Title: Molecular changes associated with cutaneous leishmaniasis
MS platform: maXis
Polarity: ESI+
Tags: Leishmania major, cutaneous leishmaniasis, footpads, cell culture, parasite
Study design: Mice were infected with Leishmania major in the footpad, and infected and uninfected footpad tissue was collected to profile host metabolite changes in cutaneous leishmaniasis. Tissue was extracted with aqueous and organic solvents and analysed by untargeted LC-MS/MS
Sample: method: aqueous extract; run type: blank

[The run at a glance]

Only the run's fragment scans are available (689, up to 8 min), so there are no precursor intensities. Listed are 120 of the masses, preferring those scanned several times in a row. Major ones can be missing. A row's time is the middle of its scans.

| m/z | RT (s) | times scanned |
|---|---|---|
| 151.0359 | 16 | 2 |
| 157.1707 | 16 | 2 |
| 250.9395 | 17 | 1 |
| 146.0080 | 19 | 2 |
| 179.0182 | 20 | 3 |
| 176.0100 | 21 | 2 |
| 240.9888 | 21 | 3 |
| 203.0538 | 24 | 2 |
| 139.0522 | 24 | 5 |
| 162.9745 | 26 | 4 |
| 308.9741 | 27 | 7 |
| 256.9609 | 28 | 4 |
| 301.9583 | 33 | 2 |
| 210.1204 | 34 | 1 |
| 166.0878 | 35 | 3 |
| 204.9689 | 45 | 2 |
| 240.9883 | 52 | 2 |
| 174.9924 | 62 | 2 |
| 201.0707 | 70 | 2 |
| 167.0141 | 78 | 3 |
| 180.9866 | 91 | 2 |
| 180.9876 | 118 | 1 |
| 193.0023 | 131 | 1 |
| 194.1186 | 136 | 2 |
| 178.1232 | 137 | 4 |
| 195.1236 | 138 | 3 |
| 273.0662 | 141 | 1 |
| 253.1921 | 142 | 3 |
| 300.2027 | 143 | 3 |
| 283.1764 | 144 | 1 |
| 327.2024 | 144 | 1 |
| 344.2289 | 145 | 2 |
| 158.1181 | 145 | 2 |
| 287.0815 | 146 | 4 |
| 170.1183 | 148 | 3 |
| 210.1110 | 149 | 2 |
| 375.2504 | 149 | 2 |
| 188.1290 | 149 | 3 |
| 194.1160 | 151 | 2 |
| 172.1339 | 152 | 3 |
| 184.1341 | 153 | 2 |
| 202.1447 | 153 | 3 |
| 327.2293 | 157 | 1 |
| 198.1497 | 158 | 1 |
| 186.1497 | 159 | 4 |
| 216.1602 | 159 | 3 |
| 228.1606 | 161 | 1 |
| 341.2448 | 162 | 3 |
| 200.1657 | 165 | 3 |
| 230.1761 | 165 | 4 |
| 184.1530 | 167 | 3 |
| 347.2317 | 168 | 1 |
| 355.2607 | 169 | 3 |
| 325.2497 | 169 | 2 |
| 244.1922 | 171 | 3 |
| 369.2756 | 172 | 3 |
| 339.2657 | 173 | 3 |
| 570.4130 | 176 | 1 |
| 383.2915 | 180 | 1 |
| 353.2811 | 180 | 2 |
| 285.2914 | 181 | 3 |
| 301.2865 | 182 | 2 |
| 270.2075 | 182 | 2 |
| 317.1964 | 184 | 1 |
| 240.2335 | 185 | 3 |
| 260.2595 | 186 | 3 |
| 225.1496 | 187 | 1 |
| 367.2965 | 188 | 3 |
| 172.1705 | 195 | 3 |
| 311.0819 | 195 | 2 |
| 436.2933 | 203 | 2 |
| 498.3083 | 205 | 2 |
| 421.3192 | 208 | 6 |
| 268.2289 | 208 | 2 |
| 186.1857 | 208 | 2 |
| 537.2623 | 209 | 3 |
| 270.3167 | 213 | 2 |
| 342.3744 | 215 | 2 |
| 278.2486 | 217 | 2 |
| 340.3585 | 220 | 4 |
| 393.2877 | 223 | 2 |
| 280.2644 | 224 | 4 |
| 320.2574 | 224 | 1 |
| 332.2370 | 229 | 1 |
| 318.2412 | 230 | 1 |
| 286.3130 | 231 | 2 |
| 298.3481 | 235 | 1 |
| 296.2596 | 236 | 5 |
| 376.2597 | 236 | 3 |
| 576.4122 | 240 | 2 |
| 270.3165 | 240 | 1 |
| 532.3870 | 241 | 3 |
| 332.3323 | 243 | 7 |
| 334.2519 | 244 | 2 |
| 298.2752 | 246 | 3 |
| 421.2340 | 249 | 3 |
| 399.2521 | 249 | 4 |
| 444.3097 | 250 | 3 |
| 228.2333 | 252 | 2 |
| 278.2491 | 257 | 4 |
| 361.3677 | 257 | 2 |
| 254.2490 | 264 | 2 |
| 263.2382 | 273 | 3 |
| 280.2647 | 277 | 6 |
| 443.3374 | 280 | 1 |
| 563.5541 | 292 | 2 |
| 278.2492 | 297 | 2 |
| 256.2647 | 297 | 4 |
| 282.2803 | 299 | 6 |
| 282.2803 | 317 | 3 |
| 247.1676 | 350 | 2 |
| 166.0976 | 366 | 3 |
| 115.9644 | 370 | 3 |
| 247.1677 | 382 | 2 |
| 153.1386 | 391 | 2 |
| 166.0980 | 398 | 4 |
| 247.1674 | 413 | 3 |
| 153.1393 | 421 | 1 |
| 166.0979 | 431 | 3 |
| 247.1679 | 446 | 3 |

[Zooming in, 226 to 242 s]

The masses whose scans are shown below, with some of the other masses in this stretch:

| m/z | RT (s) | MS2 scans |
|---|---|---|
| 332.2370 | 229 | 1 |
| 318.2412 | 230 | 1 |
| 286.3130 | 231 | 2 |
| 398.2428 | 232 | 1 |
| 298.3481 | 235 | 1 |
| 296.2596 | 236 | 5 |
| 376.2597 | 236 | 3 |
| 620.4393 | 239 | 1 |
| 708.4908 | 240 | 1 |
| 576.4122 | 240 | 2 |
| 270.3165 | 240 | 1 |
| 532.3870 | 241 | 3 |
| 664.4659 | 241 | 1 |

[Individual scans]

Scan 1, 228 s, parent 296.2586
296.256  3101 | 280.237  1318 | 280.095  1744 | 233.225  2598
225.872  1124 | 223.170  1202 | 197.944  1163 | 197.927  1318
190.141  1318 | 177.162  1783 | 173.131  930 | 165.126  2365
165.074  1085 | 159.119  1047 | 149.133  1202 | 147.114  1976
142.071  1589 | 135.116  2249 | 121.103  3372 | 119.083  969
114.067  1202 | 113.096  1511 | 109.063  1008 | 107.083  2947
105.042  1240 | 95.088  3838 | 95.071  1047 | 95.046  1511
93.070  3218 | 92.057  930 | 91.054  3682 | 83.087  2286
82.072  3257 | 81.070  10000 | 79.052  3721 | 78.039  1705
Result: Best ion formula, uncertain: C18H34NO2+.
Peaks:
296.256 C18H34NO2+ (precursor)
233.225 C17H29+ (CH5NO2 lost)
223.170 C14H23O2+ (C4H11N lost)
165.126 C11H17O+ (C7H17NO lost)
149.133 C11H17+ (C7H17NO2 lost)
135.116 C10H15+ (C8H19NO2 lost)
113.096 C7H13O+ (C11H21NO lost)
109.063 C7H9O+ (C11H25NO lost)
93.070 C7H9+
91.054 C7H7+
83.087 C6H11+
81.070 C6H9+
79.052 C6H7+

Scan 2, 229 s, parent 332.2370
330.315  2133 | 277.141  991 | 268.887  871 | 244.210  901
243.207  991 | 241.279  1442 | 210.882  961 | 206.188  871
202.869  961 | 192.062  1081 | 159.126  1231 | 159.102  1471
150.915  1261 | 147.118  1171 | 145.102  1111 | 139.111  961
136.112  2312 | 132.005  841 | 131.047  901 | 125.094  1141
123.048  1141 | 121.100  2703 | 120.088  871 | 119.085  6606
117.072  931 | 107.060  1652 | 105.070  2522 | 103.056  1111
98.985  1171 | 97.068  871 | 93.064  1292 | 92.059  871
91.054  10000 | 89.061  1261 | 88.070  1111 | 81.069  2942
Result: Tentative formulas, best first: C16H34N3O2S+, score 0.18. Small ions: 89.061 C4H9O2+.

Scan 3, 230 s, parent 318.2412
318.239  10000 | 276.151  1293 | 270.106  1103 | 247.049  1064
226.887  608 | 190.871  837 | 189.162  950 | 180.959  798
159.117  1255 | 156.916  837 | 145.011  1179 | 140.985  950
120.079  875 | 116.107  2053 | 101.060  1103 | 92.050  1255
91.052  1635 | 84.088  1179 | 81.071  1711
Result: Composition C18H33NNaO2+; not identified further. This ion alone may not settle the call.
Peaks:
318.239 C18H33NNaO2+ (precursor)
159.117 C12H15+
120.079 C6H11NNa+ (C12H22O2 lost)
116.107 C6H14NO+
101.060 C5H9O2+
92.050 C6H6N+
81.071 C6H9+

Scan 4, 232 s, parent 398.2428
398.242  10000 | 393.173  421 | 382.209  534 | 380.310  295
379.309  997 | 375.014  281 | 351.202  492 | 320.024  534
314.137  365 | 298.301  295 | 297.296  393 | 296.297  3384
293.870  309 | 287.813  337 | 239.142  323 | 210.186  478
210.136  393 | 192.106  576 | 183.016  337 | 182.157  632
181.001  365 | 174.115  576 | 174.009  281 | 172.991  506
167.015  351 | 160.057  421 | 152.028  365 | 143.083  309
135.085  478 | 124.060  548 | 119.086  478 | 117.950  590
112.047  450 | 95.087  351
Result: Best ion formula, uncertain: C21H33N3NaO3+. This ion alone may not settle the call.

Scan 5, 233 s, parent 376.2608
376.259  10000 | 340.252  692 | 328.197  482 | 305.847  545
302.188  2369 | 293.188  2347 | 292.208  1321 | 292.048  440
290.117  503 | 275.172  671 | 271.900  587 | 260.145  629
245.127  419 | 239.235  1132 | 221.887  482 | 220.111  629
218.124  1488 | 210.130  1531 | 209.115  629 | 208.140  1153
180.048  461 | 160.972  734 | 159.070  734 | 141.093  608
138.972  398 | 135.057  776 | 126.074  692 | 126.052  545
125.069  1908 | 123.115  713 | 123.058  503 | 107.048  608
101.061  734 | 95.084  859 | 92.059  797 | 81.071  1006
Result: Best ion formula, uncertain: C21H34N3O3+. A better scan would help confirm this.

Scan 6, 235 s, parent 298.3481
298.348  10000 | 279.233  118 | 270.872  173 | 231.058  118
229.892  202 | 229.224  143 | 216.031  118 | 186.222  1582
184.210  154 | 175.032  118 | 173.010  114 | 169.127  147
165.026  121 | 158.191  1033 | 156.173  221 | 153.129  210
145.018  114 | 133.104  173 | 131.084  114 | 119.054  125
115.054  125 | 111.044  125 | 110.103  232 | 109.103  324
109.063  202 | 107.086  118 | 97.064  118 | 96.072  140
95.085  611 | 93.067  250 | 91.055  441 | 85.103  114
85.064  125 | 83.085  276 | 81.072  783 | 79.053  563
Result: Best ion formula, uncertain: C20H44N+.

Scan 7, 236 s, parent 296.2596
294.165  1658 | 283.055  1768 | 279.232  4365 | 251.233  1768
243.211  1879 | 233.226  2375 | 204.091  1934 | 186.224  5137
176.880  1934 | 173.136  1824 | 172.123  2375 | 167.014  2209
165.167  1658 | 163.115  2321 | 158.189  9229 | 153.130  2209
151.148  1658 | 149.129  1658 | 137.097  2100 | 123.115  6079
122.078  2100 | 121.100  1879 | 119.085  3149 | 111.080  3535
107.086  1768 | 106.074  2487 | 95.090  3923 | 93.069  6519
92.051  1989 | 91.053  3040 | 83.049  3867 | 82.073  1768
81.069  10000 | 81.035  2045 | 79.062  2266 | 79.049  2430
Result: Composition C18H34NO2+; not identified further.
Peaks:
279.232 C18H31O2+ (NH3 lost)
243.211 C18H27+ (2 H2O + NH3 lost)
233.226 C17H29+ (CH5NO2 lost)
186.224 C12H28N+ (C6H6O2 lost)
158.189 C10H24N+ (C8H10O2 lost)
151.148 C11H19+ (C7H15NO2 lost)
137.097 C9H13O+ (C9H21NO lost)
121.100 C9H13+ (C9H21NO2 lost)
119.085 C9H11+
111.080 C7H11O+ (C11H23NO lost)
107.086 C8H11+ (C10H23NO2 lost)
93.069 C7H9+
92.051 C6H6N+
91.053 C7H7+
83.049 C5H7O+
81.069 C6H9+
81.035 C5H5O+

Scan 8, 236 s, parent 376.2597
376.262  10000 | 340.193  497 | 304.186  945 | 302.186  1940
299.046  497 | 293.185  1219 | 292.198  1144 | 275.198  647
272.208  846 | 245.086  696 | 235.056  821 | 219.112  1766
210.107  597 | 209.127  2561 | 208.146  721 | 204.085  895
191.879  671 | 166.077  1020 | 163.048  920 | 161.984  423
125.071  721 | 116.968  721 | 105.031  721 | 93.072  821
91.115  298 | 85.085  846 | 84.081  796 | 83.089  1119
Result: C21H34N3O3+; most likely C21H33N3O3 as [M+H]+. No structure assigned. A better scan would help confirm this.
Chance of each structure for C21H33N3O3 [M+H]+:
CC(C)(C)C(=O)Nc1cc(NC(=O)C(C)(C)C)cc(NC(=O)C(C)(C)C)c1 0.27
other 0.73
Peaks:
376.262 C21H34N3O3+ (precursor)
302.186 C17H24N3O2+ (C4H10O lost)
293.185 C16H25N2O3+ (C5H9N lost)
219.112 C12H15N2O2+ (C9H19NO lost)
209.127 C11H17N2O2+ (C10H17NO lost)
208.146 C11H18N3O+ (C10H16O2 lost)
125.071 C6H9N2O+
105.031 C2H5N2O3+
84.081 C5H10N+

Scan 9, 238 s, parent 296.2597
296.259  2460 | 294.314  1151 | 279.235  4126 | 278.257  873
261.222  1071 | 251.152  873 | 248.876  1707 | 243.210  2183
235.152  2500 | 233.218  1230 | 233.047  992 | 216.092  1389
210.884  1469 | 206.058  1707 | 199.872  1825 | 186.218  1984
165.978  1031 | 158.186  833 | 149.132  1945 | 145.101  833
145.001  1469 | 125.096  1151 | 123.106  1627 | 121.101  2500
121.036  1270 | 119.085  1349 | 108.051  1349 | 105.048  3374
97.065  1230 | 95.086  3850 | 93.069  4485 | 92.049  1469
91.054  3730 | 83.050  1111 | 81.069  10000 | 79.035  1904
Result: Best ion formula, uncertain: C18H34NO2+.
Peaks:
296.259 C18H34NO2+ (precursor)
279.235 C18H31O2+ (NH3 lost)
261.222 C18H29O+ (H2O + NH3 lost)
243.210 C18H27+ (2 H2O + NH3 lost)
149.132 C11H17+ (C7H17NO2 lost)
145.101 C11H13+
125.096 C8H13O+ (C10H21NO lost)
121.101 C9H13+ (C9H21NO2 lost)
119.085 C9H11+
97.065 C6H9O+ (C12H25NO lost)
95.086 C7H11+
93.069 C7H9+
92.049 C6H6N+
91.054 C7H7+
83.050 C5H7O+
81.069 C6H9+

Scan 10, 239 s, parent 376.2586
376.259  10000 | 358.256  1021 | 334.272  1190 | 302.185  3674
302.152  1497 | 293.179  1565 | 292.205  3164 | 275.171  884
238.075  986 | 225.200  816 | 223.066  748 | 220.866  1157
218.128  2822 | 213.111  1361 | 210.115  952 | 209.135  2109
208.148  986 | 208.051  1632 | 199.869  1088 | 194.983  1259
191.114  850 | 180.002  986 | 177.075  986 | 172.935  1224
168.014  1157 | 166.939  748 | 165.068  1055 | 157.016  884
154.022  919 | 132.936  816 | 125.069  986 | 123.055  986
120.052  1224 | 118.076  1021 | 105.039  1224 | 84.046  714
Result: C21H34N3O3+; most likely C21H33N3O3 as [M+H]+. No structure assigned.

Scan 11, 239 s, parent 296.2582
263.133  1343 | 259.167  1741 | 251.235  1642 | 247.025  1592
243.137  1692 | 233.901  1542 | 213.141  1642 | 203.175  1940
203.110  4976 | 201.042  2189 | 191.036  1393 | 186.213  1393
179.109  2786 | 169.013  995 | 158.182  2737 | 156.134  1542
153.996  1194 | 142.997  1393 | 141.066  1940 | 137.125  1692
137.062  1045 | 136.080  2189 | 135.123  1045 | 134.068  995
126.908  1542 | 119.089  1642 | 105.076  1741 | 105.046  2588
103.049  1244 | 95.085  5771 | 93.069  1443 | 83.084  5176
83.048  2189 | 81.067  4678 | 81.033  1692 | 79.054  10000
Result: Composition C18H34NO2+; not identified further. Some main peaks are unassigned, so the spectrum may be mixed.

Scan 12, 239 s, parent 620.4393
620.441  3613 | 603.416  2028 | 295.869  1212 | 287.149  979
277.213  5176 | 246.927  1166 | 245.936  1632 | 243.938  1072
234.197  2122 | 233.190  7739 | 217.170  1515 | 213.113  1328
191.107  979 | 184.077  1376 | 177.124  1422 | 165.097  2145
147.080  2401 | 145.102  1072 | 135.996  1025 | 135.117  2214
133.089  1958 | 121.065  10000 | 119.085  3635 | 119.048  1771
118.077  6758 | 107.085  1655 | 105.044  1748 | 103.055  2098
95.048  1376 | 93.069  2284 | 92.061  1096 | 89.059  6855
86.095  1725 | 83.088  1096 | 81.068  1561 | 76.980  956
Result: Best ion formula, uncertain: C32H62NO10+. A better scan would help confirm this.
Chance of each structure for C32H58O10 [M+NH4]+:
CCCCCCCCc1ccc(OCCOCCOCCOCCOCCOCCOCCOCCOCCO)cc1 0.24
CC(C)CCCCCc1ccc(OCCOCCOCCOCCOCCOCCOCCOCCOCCO)cc1 0.05
other 0.71
Peaks:
620.441 C32H62NO10+ (precursor)
603.416 C32H59O10+ (NH3 lost)
287.149 C14H23O6+
233.190 C16H25O+
213.113 C11H17O4+
191.107 C12H15O2+
184.077 C12H10NO+
147.080 C10H11O+
145.102 C11H13+
135.117 C10H15+
121.065 C8H9O+
119.085 C9H11+
119.048 C8H7O+
107.085 C8H11+
103.055 C8H7+
95.048 C6H7O+
93.069 C7H9+
89.059 C4H9O2+
81.068 C6H9+

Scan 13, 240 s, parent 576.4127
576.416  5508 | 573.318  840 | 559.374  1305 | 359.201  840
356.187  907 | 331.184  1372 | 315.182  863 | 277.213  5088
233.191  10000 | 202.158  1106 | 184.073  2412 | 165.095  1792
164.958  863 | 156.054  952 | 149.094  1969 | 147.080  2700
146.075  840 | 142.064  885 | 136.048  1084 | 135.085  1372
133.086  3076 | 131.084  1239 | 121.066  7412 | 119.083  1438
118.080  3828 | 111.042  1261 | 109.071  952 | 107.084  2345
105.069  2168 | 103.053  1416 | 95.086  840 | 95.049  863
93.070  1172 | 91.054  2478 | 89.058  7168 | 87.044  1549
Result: Best ion formula, uncertain: C30H58NO9+. A better scan would help confirm this.
Chance of each structure for C30H54O9 [M+NH4]+:
CCCCCCCCc1ccc(OCCOCCOCCOCCOCCOCCOCCOCCO)cc1 0.28
CCCCCCCCOCCOCCOCCOCCOCCOCCOCCOCCOc1ccccc1 0.03
other 0.69
Peaks:
576.416 C30H58NO9+ (precursor)
315.182 C16H27O6+
233.191 C16H25O+
202.158 C14H20N+
147.080 C10H11O+
133.086 C6H13O3+
121.066 C8H9O+
107.084 C8H11+
105.069 C8H9+
103.053 C8H7+
95.086 C7H11+
95.049 C6H7O+
93.070 C7H9+
91.054 C7H7+
89.058 C4H9O2+
87.044 C4H7O2+

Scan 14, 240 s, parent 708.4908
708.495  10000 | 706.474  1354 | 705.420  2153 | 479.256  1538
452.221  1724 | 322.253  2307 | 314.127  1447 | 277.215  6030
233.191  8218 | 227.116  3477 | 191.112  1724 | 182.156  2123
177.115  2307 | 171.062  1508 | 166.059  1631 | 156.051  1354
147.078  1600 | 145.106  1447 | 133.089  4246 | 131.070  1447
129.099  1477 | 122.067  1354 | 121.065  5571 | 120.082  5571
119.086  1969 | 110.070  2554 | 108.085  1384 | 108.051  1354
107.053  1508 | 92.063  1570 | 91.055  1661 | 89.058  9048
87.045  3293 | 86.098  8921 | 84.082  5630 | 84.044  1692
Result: Best ion formula, uncertain: C36H70NO12+. The call may need more than this one scan.
Peaks:
708.495 C36H70NO12+ (precursor)
322.253 C23H32N+
314.127 C14H20NO7+
277.215 C18H29O2+
233.191 C16H25O+
182.156 C11H20NO+
156.051 C3H10NO6+
131.070 C6H11O3+
121.065 C8H9O+
119.086 C9H11+
91.055 C7H7+
89.058 C4H9O2+
87.045 C4H7O2+

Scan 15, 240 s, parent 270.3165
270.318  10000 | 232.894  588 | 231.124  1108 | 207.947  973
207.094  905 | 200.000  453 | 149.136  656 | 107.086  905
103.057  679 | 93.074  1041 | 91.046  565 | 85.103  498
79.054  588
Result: Composition C18H40N+; not identified further. A better scan would help confirm this.

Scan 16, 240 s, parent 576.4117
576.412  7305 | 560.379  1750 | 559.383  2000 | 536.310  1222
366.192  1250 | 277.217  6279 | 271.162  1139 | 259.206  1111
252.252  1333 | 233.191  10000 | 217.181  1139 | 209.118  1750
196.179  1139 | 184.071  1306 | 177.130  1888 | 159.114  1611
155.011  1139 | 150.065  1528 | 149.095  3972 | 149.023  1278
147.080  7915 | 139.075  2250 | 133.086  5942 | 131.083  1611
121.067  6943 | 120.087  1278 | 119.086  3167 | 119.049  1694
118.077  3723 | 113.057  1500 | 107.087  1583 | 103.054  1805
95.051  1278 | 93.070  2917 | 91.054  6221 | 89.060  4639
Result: Best ion formula, uncertain: C30H58NO9+. A better scan would help confirm this.
Chance of each structure for C30H54O9 [M+NH4]+:
CCCCCCCCc1ccc(OCCOCCOCCOCCOCCOCCOCCOCCO)cc1 0.28
CCCCCCCCOCCOCCOCCOCCOCCOCCOCCOCCOc1ccccc1 0.03
other 0.69
Peaks:
576.412 C30H58NO9+ (precursor)
560.379 C29H54NO9+ (CH4 lost)
559.383 C30H55O9+ (NH3 lost)
277.217 C18H29O2+
259.206 C18H27O+
233.191 C16H25O+
217.181 C12H25O3+
209.118 C12H17O3+
149.095 C10H13O+
149.023 C8H5O3+
147.080 C10H11O+
139.075 C8H11O2+
133.086 C6H13O3+
119.086 C9H11+
119.049 C8H7O+
107.087 C8H11+
103.054 C8H7+
93.070 C7H9+
91.054 C7H7+
89.060 C4H9O2+

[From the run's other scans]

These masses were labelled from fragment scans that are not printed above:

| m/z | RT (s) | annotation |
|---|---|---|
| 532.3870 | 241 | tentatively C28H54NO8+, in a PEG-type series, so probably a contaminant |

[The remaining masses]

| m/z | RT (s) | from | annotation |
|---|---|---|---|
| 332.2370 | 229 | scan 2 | unlabelled |
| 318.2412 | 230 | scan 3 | probably C18H33NNaO2+ |
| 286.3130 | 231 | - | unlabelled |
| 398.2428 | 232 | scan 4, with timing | probably [M+Na]+ of the molecule that gives 376.2597 (C21H33N3O3) |
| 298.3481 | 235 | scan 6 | tentatively C20H44N+ |
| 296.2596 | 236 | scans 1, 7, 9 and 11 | tentatively C18H34NO2+ |
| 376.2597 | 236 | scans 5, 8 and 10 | probably C21H33N3O3 [M+H]+ |
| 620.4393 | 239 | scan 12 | tentatively C32H62NO10+, in a PEG-type series, so probably a contaminant |
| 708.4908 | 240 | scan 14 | tentatively C36H70NO12+, in a PEG-type series, so probably a contaminant |
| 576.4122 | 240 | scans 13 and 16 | tentatively C30H58NO9+, in a PEG-type series, so probably a contaminant |
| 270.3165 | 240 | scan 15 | probably C18H40N+ |
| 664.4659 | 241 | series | probably a PEG-type polymer or detergent, in a series 44.026 Da apart in neutral mass |

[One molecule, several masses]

- At 236 s, 2 masses probably come from one molecule, C21H33N3O3: 376.2597 [M+H]+ and 398.2428 [M+Na]+.